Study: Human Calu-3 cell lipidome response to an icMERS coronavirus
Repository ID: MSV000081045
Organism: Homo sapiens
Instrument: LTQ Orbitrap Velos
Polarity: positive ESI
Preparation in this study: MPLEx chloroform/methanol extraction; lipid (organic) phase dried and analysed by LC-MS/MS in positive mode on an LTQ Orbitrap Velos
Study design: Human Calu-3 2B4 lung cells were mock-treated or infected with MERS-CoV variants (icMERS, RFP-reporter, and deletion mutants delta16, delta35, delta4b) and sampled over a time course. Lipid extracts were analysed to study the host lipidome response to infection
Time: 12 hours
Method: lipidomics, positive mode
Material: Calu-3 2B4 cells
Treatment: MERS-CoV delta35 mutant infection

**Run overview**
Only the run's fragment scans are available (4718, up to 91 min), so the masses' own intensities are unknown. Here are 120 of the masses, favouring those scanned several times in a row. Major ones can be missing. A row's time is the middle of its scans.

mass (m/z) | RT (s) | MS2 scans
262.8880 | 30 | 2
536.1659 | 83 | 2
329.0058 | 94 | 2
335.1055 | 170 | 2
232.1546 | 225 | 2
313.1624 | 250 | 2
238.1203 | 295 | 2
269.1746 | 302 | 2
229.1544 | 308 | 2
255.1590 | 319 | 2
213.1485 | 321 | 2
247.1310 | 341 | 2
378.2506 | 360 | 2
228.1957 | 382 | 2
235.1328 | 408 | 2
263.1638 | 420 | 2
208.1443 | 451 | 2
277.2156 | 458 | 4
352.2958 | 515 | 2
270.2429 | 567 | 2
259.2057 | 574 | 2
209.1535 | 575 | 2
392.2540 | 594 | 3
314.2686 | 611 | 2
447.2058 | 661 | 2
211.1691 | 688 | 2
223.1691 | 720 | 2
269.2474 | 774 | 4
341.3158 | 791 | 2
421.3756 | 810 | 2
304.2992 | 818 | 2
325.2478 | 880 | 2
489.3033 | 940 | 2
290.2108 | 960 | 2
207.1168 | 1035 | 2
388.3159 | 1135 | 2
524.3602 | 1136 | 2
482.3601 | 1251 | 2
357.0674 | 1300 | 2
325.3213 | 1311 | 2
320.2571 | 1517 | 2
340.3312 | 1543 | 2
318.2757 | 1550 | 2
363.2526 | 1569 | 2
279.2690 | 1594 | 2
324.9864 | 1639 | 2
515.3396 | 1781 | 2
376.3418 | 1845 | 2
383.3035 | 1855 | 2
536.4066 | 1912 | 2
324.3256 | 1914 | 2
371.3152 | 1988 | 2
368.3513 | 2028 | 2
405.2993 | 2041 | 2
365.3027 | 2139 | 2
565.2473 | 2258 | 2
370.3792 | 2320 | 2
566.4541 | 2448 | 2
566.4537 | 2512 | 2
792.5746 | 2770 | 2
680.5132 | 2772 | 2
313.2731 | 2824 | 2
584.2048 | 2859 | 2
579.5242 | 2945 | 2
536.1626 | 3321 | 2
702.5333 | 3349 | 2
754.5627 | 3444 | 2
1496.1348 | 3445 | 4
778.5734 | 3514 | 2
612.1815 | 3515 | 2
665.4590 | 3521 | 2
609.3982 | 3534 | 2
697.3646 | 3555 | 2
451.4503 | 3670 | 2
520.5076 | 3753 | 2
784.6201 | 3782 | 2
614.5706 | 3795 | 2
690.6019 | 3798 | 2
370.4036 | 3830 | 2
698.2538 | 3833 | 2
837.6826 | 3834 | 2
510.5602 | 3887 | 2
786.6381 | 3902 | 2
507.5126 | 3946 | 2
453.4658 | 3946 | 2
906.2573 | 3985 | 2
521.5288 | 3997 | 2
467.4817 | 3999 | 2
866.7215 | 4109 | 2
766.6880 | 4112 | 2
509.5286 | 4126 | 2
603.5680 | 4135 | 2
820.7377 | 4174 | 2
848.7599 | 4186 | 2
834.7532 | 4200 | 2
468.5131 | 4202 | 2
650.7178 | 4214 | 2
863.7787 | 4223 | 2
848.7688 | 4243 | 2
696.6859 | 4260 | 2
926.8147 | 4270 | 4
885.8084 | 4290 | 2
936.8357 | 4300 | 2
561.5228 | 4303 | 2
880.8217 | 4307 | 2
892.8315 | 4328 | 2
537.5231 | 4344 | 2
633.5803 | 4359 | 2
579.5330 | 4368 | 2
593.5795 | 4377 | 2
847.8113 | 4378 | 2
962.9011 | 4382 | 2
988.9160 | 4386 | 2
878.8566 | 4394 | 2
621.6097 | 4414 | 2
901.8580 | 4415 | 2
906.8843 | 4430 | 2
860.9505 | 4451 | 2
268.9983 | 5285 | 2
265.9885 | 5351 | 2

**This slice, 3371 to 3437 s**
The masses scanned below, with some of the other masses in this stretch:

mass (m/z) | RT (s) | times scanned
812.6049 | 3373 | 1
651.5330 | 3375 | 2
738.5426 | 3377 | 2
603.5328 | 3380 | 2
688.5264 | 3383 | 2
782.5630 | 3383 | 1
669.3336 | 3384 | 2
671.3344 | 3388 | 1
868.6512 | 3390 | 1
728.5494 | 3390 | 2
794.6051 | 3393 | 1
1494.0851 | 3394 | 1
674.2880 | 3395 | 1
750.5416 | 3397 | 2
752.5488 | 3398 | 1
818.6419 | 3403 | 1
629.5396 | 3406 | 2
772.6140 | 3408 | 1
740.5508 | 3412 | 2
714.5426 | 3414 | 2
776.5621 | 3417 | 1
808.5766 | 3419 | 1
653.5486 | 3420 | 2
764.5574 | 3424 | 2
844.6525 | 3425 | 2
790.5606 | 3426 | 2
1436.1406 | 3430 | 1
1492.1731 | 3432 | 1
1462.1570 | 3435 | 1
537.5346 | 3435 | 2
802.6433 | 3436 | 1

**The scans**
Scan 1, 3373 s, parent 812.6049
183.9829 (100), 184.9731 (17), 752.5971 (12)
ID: Tentative composition C46H85NO8P+. The selected precursor is its M+2 isotope peak.

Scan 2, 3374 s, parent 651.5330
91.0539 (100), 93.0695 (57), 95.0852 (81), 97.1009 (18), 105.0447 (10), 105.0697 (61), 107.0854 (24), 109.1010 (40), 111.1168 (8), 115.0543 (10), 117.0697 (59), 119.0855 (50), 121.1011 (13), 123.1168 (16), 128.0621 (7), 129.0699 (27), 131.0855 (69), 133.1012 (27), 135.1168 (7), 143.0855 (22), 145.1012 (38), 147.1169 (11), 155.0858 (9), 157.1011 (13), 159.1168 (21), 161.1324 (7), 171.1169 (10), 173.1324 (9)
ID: Likely formula C43H72O5 ([M+H-H2O]+, ion C43H71O4+).
Annotated peaks: 91.0539: C7H7+ | 93.0695: C7H9+ | 95.0852: C7H11+ | 97.1009: C7H13+ | 105.0697: C8H9+ | 107.0854: C8H11+ | 109.1010: C8H13+ | 111.1168: C8H15+ | 115.0543: C9H7+ | 117.0697: C9H9+ | 119.0855: C9H11+ | 121.1011: C9H13+ | 123.1168: C9H15+ | 129.0699: C10H9+ | 131.0855: C10H11+ | 133.1012: C10H13+ | 135.1168: C10H15+ | 143.0855: C11H11+ | 145.1012: C11H13+ | 147.1169: C11H15+ | 155.0858: C12H11+ | 157.1011: C12H13+ | 159.1168: C12H15+ | 161.1324: C12H17+ | 171.1169: C13H15+ | 173.1324: C13H17+

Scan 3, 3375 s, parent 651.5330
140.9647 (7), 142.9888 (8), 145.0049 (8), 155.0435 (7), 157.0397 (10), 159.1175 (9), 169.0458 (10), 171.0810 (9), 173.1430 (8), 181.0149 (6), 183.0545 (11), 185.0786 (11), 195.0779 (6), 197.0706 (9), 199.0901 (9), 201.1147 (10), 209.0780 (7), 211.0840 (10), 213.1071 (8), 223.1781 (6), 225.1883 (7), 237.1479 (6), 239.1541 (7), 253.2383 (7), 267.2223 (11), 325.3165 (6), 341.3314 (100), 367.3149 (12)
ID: Ion formula C43H71O4+; adduct and structure open. A better scan would help confirm this. Some main peaks are unassigned, so the spectrum may be mixed.

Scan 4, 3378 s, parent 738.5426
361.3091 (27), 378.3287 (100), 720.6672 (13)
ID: Ion formula C42H77NO7P+; adduct and structure open. Class: Glycerophospholipids. A better scan would help confirm this.
Annotated peaks: 361.3091: C24H41O2+

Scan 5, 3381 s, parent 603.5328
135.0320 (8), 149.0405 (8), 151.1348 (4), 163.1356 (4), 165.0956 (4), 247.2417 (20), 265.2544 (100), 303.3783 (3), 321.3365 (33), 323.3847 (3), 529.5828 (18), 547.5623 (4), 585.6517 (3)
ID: Tentative composition C39H71O4+.

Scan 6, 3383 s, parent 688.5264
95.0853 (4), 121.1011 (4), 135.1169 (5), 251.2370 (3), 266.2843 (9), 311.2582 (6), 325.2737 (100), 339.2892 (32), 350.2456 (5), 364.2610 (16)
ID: Likely formula C38H74NO7P ([M+H]+, ion C38H75NO7P+). Class: Glycerophospholipids.
Annotated peaks: 121.1011: C9H13+ | 135.1169: C10H15+ | 266.2843: C18H36N+ | 311.2582: C19H35O3+ | 325.2737: C20H37O3+ | 339.2892: C21H39O3+ | 350.2456: C17H37NO4P+ | 364.2610: C18H39NO4P+

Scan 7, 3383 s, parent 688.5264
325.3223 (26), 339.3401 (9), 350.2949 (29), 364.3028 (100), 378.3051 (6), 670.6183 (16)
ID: Ion formula C38H75NO7P+; adduct and structure open. A better scan would help confirm this.

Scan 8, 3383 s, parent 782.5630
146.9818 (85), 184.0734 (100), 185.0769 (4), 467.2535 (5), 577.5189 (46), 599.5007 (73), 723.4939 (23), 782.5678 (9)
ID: Ion formula C42H82NNaO8P+; adduct and structure open. Class: Glycerophospholipids.
Annotated peaks: 146.9818: C2H5NaO4P+ | 467.2535: C23H41NaO6P+ | 599.5007: C37H68NaO4+ | 723.4939: C39H73NaO8P+ (loss of C3H9N) | 782.5678: C42H82NNaO8P+ precursor

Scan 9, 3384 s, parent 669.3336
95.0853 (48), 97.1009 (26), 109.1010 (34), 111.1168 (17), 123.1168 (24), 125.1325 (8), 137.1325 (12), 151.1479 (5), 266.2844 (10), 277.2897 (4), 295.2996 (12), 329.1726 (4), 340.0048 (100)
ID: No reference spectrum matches. No formula scored well. Small ions: 137.1325 C10H17+, 125.1325 C9H17+, 123.1168 C9H15+, 111.1168 C8H15+, 109.1010 C8H13+, 97.1009 C7H13+, 95.0853 C7H11+.

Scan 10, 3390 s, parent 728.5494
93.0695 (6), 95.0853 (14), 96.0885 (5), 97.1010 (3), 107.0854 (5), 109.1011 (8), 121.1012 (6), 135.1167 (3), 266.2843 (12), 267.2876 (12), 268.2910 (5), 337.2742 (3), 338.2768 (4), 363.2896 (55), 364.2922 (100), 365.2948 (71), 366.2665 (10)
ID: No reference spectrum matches. No formula scored well. Small ions: 121.1012 C9H13+, 109.1011 C8H13+, 95.0853 C7H11+, 93.0695 C7H9+.

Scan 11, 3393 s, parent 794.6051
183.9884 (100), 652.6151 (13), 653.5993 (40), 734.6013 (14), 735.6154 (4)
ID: Tentative composition C46H85NO7P+.

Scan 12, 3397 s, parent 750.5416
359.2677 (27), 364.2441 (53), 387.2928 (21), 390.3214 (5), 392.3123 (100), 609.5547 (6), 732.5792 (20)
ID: Tentative composition C43H77NO7P+.

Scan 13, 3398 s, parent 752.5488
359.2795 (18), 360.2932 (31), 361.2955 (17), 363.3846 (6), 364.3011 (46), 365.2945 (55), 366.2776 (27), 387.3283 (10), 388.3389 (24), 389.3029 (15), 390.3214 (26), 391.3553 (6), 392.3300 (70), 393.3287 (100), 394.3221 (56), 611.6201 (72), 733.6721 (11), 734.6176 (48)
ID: Tentative composition C43H77NO7P+. The selected precursor is its M+2 isotope peak.

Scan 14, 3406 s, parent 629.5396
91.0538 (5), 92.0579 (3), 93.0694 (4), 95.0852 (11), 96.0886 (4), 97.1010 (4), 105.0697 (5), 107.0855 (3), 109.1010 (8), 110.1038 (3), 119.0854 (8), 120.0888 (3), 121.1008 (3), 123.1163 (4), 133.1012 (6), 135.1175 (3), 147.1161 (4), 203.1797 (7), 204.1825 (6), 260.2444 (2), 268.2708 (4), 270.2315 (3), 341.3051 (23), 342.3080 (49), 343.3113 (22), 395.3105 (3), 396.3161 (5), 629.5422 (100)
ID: Tentative composition C41H71O4+. The selected precursor is its M+2 isotope peak.

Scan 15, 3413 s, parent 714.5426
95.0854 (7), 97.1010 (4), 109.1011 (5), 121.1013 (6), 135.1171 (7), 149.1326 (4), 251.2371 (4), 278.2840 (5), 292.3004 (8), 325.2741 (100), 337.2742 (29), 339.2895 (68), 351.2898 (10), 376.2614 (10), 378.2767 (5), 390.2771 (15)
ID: Likely formula C40H76NO7P ([M+H]+, ion C40H77NO7P+). Class: Glycerophospholipids.
Annotated peaks: 95.0854: C7H11+ | 97.1010: C7H13+ | 109.1011: C8H13+ | 121.1013: C9H13+ | 135.1171: C10H15+ | 278.2840: C19H36N+ | 292.3004: C20H38N+ | 325.2741: C20H37O3+ | 337.2742: C21H37O3+ | 339.2895: C21H39O3+ | 351.2898: C22H39O3+ | 376.2614: C19H39NO4P+ | 378.2767: C19H41NO4P+ | 390.2771: C20H41NO4P+

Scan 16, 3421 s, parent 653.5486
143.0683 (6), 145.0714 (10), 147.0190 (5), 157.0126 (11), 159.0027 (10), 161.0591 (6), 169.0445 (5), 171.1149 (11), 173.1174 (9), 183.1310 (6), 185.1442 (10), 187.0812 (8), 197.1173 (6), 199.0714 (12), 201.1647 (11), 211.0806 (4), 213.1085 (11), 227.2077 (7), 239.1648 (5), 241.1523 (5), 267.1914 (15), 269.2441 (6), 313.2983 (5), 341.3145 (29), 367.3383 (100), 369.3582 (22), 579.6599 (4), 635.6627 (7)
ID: Ion formula C43H73O4+; adduct and structure open. A better scan would help confirm this.

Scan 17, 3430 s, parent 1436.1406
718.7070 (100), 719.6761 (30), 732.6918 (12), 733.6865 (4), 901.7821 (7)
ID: Tentative composition C80H161N2O14P2+. Another ion of the same compound would help confirm this. Some main peaks are unassigned, so the spectrum may be mixed.

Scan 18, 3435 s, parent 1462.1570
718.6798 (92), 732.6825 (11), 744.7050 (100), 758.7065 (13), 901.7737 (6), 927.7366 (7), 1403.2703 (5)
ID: Tentative composition C80H164N2NaO14P2+. Another ion of the same compound would help confirm this. Some main peaks are unassigned, so the spectrum may be mixed.

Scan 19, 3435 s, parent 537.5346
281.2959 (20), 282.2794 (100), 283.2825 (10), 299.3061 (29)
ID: [M+H]+ of C34H68N2O2; a weak lead is N-[2-(hexadecanoylamino)ethyl]hexadecanamide, CCCCCCCCCCCCCCCC(=O)NCCNC(=O)CCCCCCCCCCCCCCC or something close to it. Class: Fatty Acyls.
Annotated peaks: 281.2959: C18H37N2+ | 282.2794: C18H36NO+ | 299.3061: C18H39N2O+

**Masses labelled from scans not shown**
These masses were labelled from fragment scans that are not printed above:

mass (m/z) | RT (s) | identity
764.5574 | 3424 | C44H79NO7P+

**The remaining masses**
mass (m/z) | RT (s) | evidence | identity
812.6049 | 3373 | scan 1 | perhaps an isotope peak of C46H85NO8P+
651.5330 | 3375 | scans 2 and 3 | probably C43H72O5 [M+H-H2O]+
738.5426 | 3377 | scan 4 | probably C42H77NO7P+
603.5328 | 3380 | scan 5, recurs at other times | tentatively C39H71O4+ (perhaps background, or a peak's tail)
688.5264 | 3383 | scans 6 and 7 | probably C38H74NO7P [M+H]+
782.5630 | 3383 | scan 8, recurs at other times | C42H82NNaO8P+ (perhaps background, or a peak's tail)
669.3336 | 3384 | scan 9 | no label
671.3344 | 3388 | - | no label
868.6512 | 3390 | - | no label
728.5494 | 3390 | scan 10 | no label
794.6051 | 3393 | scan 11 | tentatively C46H85NO7P+
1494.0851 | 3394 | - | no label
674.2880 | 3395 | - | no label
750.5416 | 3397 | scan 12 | tentatively C43H77NO7P+
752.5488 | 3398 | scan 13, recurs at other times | perhaps an isotope peak of C43H77NO7P+ (perhaps background, or a peak's tail)
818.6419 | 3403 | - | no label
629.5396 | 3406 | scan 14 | perhaps an isotope peak of C41H71O4+
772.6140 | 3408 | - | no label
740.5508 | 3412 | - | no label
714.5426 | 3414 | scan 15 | probably C40H76NO7P [M+H]+
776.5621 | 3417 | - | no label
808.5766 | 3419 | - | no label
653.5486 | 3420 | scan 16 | probably C43H73O4+
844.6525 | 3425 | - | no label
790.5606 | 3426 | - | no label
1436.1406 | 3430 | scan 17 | tentatively C80H161N2O14P2+ (the spectrum may be mixed)
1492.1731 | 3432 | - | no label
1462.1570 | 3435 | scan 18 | tentatively C80H164N2NaO14P2+ (the spectrum may be mixed)
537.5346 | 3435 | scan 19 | tentatively N-[2-(hexadecanoylamino)ethyl]hexadecanamide or an isomer, C34H68N2O2 [M+H]+, usually a lab contaminant
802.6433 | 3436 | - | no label